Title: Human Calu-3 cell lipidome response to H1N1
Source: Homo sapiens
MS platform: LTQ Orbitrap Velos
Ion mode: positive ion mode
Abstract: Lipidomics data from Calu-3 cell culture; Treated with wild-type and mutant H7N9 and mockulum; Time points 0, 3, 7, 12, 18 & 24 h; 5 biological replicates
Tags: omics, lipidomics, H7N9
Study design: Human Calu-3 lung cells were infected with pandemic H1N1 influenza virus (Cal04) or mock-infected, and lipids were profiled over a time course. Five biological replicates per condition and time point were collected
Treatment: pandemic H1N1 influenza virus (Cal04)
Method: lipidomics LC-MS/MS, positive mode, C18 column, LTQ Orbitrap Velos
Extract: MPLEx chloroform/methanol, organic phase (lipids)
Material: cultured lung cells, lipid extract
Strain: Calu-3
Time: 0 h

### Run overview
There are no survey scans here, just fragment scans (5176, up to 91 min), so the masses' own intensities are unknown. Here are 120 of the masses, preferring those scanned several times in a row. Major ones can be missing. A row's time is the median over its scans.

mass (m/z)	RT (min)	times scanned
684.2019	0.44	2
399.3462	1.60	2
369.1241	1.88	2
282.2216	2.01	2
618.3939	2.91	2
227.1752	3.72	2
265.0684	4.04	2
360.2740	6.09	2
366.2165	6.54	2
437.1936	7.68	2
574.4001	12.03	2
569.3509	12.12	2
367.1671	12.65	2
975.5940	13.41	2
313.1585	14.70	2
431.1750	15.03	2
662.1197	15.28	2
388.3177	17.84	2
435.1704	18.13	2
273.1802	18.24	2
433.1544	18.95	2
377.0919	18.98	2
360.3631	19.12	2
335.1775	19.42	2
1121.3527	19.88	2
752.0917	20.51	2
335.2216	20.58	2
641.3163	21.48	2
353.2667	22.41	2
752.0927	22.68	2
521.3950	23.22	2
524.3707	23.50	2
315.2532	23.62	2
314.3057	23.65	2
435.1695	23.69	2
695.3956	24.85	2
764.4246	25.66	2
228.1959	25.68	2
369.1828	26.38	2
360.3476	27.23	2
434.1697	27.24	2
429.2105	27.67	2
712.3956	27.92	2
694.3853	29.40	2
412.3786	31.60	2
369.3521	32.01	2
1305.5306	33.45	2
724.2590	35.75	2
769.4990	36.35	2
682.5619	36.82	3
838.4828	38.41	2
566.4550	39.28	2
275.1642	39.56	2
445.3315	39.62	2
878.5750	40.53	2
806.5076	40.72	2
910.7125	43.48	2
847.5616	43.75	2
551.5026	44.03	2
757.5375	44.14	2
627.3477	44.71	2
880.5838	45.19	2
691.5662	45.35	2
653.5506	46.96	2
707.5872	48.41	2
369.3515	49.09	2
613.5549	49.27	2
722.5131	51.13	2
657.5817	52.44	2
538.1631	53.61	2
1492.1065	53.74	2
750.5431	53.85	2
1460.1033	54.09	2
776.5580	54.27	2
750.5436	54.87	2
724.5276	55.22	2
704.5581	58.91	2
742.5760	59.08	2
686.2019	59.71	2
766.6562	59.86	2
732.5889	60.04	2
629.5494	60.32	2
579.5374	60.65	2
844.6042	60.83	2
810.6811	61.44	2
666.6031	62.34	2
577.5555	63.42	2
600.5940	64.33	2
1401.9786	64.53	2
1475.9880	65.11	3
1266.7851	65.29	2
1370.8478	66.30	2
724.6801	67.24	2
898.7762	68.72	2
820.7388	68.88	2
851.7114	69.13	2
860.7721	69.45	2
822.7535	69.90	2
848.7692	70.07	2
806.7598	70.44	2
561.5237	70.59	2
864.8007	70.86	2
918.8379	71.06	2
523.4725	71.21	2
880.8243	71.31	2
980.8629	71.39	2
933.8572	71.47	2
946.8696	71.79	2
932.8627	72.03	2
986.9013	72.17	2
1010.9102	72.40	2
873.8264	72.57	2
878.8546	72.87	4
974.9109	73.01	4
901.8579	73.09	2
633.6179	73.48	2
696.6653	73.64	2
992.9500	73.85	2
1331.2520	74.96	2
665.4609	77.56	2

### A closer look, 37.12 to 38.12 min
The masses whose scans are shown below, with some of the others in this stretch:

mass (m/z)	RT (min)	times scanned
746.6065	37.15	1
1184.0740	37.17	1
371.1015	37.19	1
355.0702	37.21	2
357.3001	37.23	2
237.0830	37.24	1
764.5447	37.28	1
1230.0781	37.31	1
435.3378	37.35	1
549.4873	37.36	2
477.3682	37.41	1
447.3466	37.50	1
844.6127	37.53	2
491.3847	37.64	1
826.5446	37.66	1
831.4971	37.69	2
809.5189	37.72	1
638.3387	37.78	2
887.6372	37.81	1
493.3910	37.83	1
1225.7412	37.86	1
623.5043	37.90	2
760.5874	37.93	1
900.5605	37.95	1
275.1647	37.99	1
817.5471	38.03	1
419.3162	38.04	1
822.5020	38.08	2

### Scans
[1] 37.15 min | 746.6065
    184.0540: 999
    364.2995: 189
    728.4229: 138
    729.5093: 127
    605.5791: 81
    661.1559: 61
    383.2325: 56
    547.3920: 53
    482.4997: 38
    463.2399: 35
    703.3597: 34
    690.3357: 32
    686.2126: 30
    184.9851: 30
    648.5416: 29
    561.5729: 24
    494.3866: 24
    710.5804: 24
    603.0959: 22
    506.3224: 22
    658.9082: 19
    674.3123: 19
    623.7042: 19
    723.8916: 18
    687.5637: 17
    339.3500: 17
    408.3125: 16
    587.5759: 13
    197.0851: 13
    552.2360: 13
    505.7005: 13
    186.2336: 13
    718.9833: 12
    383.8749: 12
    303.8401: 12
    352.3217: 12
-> Tentative composition C42H85NO7P+.

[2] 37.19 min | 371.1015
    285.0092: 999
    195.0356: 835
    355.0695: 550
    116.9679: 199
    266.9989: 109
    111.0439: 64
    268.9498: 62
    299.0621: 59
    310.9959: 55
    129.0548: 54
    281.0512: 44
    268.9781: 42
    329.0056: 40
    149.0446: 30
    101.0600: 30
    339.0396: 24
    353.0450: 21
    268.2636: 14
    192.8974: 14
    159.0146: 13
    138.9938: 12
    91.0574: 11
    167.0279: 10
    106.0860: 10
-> Reads as siloxane background ion.

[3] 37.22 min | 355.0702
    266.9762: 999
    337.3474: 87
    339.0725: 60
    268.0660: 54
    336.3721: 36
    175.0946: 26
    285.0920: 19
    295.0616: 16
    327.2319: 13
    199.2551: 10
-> Reads as siloxane background ion. A better scan would help confirm this.

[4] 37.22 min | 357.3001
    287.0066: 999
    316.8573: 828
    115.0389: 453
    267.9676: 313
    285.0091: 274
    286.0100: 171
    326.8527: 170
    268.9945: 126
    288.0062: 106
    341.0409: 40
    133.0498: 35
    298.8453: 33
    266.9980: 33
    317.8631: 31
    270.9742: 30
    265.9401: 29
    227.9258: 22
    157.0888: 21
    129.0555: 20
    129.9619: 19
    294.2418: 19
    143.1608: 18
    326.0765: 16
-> Tentative composition C21H41O4+. A better scan would help confirm this.

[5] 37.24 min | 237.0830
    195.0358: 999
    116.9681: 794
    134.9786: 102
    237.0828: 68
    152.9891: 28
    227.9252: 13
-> Reads as inorganic or metal-containing ion.

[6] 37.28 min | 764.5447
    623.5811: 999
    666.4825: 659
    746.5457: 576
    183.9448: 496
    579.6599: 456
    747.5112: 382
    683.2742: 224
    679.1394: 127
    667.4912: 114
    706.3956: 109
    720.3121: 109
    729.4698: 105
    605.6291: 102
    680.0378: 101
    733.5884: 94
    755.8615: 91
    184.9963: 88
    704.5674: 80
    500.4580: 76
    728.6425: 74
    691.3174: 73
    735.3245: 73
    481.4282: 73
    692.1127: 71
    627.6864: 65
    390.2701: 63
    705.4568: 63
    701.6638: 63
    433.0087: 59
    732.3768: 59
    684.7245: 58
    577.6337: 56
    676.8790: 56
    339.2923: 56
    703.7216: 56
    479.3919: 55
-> Tentative composition C40H79NO10P+. A better scan would help confirm this.

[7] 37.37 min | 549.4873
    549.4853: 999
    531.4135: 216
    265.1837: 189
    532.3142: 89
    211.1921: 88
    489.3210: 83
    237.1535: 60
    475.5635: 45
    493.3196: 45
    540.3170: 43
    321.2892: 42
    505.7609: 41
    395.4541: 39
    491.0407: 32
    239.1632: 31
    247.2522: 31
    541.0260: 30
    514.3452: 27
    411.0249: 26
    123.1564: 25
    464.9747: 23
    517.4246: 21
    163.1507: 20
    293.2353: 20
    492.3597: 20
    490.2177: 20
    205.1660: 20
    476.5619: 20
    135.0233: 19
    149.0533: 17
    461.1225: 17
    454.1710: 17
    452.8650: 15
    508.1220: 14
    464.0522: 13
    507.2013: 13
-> The ion is C35H65O4+. A better scan would help confirm this.

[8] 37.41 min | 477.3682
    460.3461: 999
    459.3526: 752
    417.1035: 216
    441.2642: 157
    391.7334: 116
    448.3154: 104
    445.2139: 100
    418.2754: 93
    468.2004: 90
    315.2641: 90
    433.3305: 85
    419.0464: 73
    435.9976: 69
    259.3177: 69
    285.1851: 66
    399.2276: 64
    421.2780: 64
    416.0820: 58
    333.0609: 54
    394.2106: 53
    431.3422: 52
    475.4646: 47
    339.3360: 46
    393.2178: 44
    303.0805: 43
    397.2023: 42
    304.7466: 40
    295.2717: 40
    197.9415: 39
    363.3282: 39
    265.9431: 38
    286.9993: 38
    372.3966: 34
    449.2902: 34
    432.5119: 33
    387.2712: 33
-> Tentative composition C28H49N2O4+.

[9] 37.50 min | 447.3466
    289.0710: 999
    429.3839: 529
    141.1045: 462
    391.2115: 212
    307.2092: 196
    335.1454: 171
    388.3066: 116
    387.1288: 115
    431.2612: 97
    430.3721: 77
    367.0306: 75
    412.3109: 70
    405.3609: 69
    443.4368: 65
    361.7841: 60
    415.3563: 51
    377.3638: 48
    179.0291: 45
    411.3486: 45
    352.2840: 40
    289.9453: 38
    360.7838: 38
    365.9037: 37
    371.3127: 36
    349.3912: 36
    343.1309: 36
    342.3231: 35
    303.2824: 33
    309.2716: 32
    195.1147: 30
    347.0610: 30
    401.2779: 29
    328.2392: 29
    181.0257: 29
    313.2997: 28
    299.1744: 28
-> Tentative composition C28H47O4+. A better scan would help confirm this. Some main peaks are unassigned, so the spectrum may be mixed.

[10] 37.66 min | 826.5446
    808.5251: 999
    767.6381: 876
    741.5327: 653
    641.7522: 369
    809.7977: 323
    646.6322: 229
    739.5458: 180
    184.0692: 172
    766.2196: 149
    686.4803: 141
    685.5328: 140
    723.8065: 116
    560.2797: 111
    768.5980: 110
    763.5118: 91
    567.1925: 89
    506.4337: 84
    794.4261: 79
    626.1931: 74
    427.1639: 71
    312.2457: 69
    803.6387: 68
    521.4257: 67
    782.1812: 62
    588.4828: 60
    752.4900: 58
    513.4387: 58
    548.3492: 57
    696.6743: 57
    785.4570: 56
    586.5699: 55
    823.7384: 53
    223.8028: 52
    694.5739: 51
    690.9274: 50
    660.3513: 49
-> The ion is C41H81NO13P+. Another ion of the same compound would help confirm this.

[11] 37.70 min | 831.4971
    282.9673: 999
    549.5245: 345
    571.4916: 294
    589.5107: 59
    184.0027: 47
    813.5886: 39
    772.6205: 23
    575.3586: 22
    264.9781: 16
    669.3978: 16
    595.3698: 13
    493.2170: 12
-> The ion is C41H77NaO13P+. A better scan would help confirm this.

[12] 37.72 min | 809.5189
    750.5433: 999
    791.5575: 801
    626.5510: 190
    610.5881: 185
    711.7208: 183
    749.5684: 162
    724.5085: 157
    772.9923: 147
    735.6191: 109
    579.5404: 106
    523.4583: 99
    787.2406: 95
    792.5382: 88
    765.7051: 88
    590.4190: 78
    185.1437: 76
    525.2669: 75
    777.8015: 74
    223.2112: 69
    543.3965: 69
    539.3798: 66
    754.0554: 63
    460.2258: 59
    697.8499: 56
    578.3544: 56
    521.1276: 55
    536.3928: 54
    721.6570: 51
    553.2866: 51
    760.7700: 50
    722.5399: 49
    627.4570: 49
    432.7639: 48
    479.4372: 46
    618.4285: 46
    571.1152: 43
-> The ion is C41H78O13P+. Another ion of the same compound would help confirm this.

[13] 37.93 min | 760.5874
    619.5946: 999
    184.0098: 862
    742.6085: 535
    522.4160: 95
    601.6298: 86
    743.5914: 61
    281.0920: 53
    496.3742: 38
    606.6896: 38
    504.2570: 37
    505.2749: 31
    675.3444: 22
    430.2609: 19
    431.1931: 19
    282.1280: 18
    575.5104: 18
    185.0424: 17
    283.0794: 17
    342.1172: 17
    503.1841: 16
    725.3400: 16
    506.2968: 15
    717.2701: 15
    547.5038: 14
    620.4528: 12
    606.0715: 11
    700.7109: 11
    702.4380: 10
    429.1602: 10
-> Tentative composition C42H83NO8P+. A better scan would help confirm this.

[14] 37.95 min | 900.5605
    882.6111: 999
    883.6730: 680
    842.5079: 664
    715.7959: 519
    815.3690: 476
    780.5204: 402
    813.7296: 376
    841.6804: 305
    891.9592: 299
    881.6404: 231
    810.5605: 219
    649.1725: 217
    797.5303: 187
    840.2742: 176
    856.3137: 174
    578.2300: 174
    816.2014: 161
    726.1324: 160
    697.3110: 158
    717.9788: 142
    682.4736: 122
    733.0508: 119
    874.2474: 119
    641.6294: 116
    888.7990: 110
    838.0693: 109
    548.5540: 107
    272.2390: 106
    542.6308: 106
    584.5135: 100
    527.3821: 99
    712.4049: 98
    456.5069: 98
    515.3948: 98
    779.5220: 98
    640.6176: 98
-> Tentative composition C47H83NO13P+. Another ion of the same compound would help confirm this.

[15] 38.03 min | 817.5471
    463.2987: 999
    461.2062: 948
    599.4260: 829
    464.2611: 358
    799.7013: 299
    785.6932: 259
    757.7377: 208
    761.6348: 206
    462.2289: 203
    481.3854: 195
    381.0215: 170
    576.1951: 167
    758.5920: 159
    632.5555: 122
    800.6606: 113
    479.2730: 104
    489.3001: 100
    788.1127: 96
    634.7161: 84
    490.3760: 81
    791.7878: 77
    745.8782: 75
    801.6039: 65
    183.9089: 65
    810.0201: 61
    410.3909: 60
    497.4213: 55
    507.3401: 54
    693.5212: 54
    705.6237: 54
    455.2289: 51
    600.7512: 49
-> C48H73N4O7+; most likely C48H69N3O7 as [M+NH4]+. No structure assigned. Another ion of the same compound would help confirm this.
Peak formulas, by exact mass: 455.2289: C24H31N4O5+; 461.2062: C27H29N2O5+; 462.2289: C28H32NO5+; 463.2987: C34H39O+; 464.2611: C23H36N4O6+•; 479.2730: C25H39N2O7+; 481.3854: C24H53N2O7+; 489.3001: C32H41O4+; 693.5212: C43H69N2O5+

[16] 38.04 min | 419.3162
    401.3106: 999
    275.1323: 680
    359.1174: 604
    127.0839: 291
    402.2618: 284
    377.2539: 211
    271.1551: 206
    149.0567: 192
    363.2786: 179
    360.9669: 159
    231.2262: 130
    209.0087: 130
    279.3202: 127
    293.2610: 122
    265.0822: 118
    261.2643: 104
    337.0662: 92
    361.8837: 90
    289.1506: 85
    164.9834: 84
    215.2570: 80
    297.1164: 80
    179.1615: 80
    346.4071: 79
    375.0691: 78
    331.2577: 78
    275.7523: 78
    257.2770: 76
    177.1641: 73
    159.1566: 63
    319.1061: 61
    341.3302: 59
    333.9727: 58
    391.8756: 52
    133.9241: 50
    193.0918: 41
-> Tentative composition C26H43O4+.

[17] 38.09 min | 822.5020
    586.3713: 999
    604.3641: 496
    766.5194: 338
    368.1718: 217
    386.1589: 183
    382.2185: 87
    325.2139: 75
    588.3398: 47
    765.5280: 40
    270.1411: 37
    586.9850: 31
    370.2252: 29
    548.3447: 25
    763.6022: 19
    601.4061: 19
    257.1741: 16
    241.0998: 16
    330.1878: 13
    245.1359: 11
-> C48H69N3NaO7+; most likely C48H69N3O7 as [M+Na]+. No structure assigned. A better scan would help confirm this.
Peak formulas, by exact mass: 325.2139: C20H30NaO2+; 382.2185: C18H33NNaO6+; 588.3398: C33H47N3NaO5+; 604.3641: C37H50NO6+
Possible structures for C48H69N3O7 [M+Na]+ (probability): CC(C)(C)c1cc(Cn2c(=O)n(Cc3cc(C(C)(C)C)c(O)c(C(C)(C)C)c3)c(=O)n(Cc3cc(C(C)(C)C)c(O)c(C(C)(C)CO)c3)c2=O)cc(C(C)(C)C)c1O (in silico) 0.05; CC(C)(C)c1cc(Cn2c(=O)n(Cc3cc(C(C)(C)C)c(O)c(C(C)(C)C)c3)c(=O)n(C(O)c3cc(C(C)(C)C)c(O)c(C(C)(C)C)c3)c2=O)cc(C(C)(C)C)c1O (in silico) 0.03; CC(C)(C)c1cc(Cn2c(=O)n(Cc3cc(C(C)(C)C)c(O)c(C(C)(C)C)c3)c(=O)n(Cc3cc(C(C)(C)C)c(O)c(C(C)(C)C)c3O)c2=O)cc(C(C)(C)C)c1O (in silico) 0.03; something else 0.89

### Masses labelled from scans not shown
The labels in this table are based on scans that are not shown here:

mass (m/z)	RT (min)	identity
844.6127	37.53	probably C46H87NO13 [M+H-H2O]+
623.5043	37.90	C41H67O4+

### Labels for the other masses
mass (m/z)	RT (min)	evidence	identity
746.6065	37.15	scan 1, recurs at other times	tentatively C42H85NO7P+ (perhaps background, or a peak's tail)
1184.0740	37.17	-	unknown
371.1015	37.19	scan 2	probably a siloxane background ion
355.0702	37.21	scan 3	probably a siloxane background ion
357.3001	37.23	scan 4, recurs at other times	tentatively C21H41O4+ (perhaps background, or a peak's tail)
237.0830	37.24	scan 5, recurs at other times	probably an inorganic or metal-containing ion (perhaps background, or a peak's tail)
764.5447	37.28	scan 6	tentatively C40H79NO10P+
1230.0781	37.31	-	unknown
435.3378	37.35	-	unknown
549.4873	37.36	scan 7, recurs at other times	probably C35H65O4+ (perhaps background, or a peak's tail)
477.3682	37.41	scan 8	tentatively C28H49N2O4+
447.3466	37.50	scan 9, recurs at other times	tentatively C28H47O4+ (the spectrum may be mixed) (perhaps background, or a peak's tail)
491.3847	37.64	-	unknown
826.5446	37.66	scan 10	probably C41H81NO13P+
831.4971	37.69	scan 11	probably C41H77NaO13P+
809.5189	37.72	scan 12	probably C41H78O13P+
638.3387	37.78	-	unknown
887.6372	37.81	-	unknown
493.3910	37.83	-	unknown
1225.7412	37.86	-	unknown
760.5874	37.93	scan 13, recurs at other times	tentatively C42H83NO8P+ (perhaps background, or a peak's tail)
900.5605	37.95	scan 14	tentatively C47H83NO13P+
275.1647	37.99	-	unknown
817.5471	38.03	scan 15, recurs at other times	probably C48H69N3O7 [M+NH4]+ (perhaps background, or a peak's tail)
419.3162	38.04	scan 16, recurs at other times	tentatively C26H43O4+ (perhaps background, or a peak's tail)
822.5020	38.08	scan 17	probably C48H69N3O7 [M+Na]+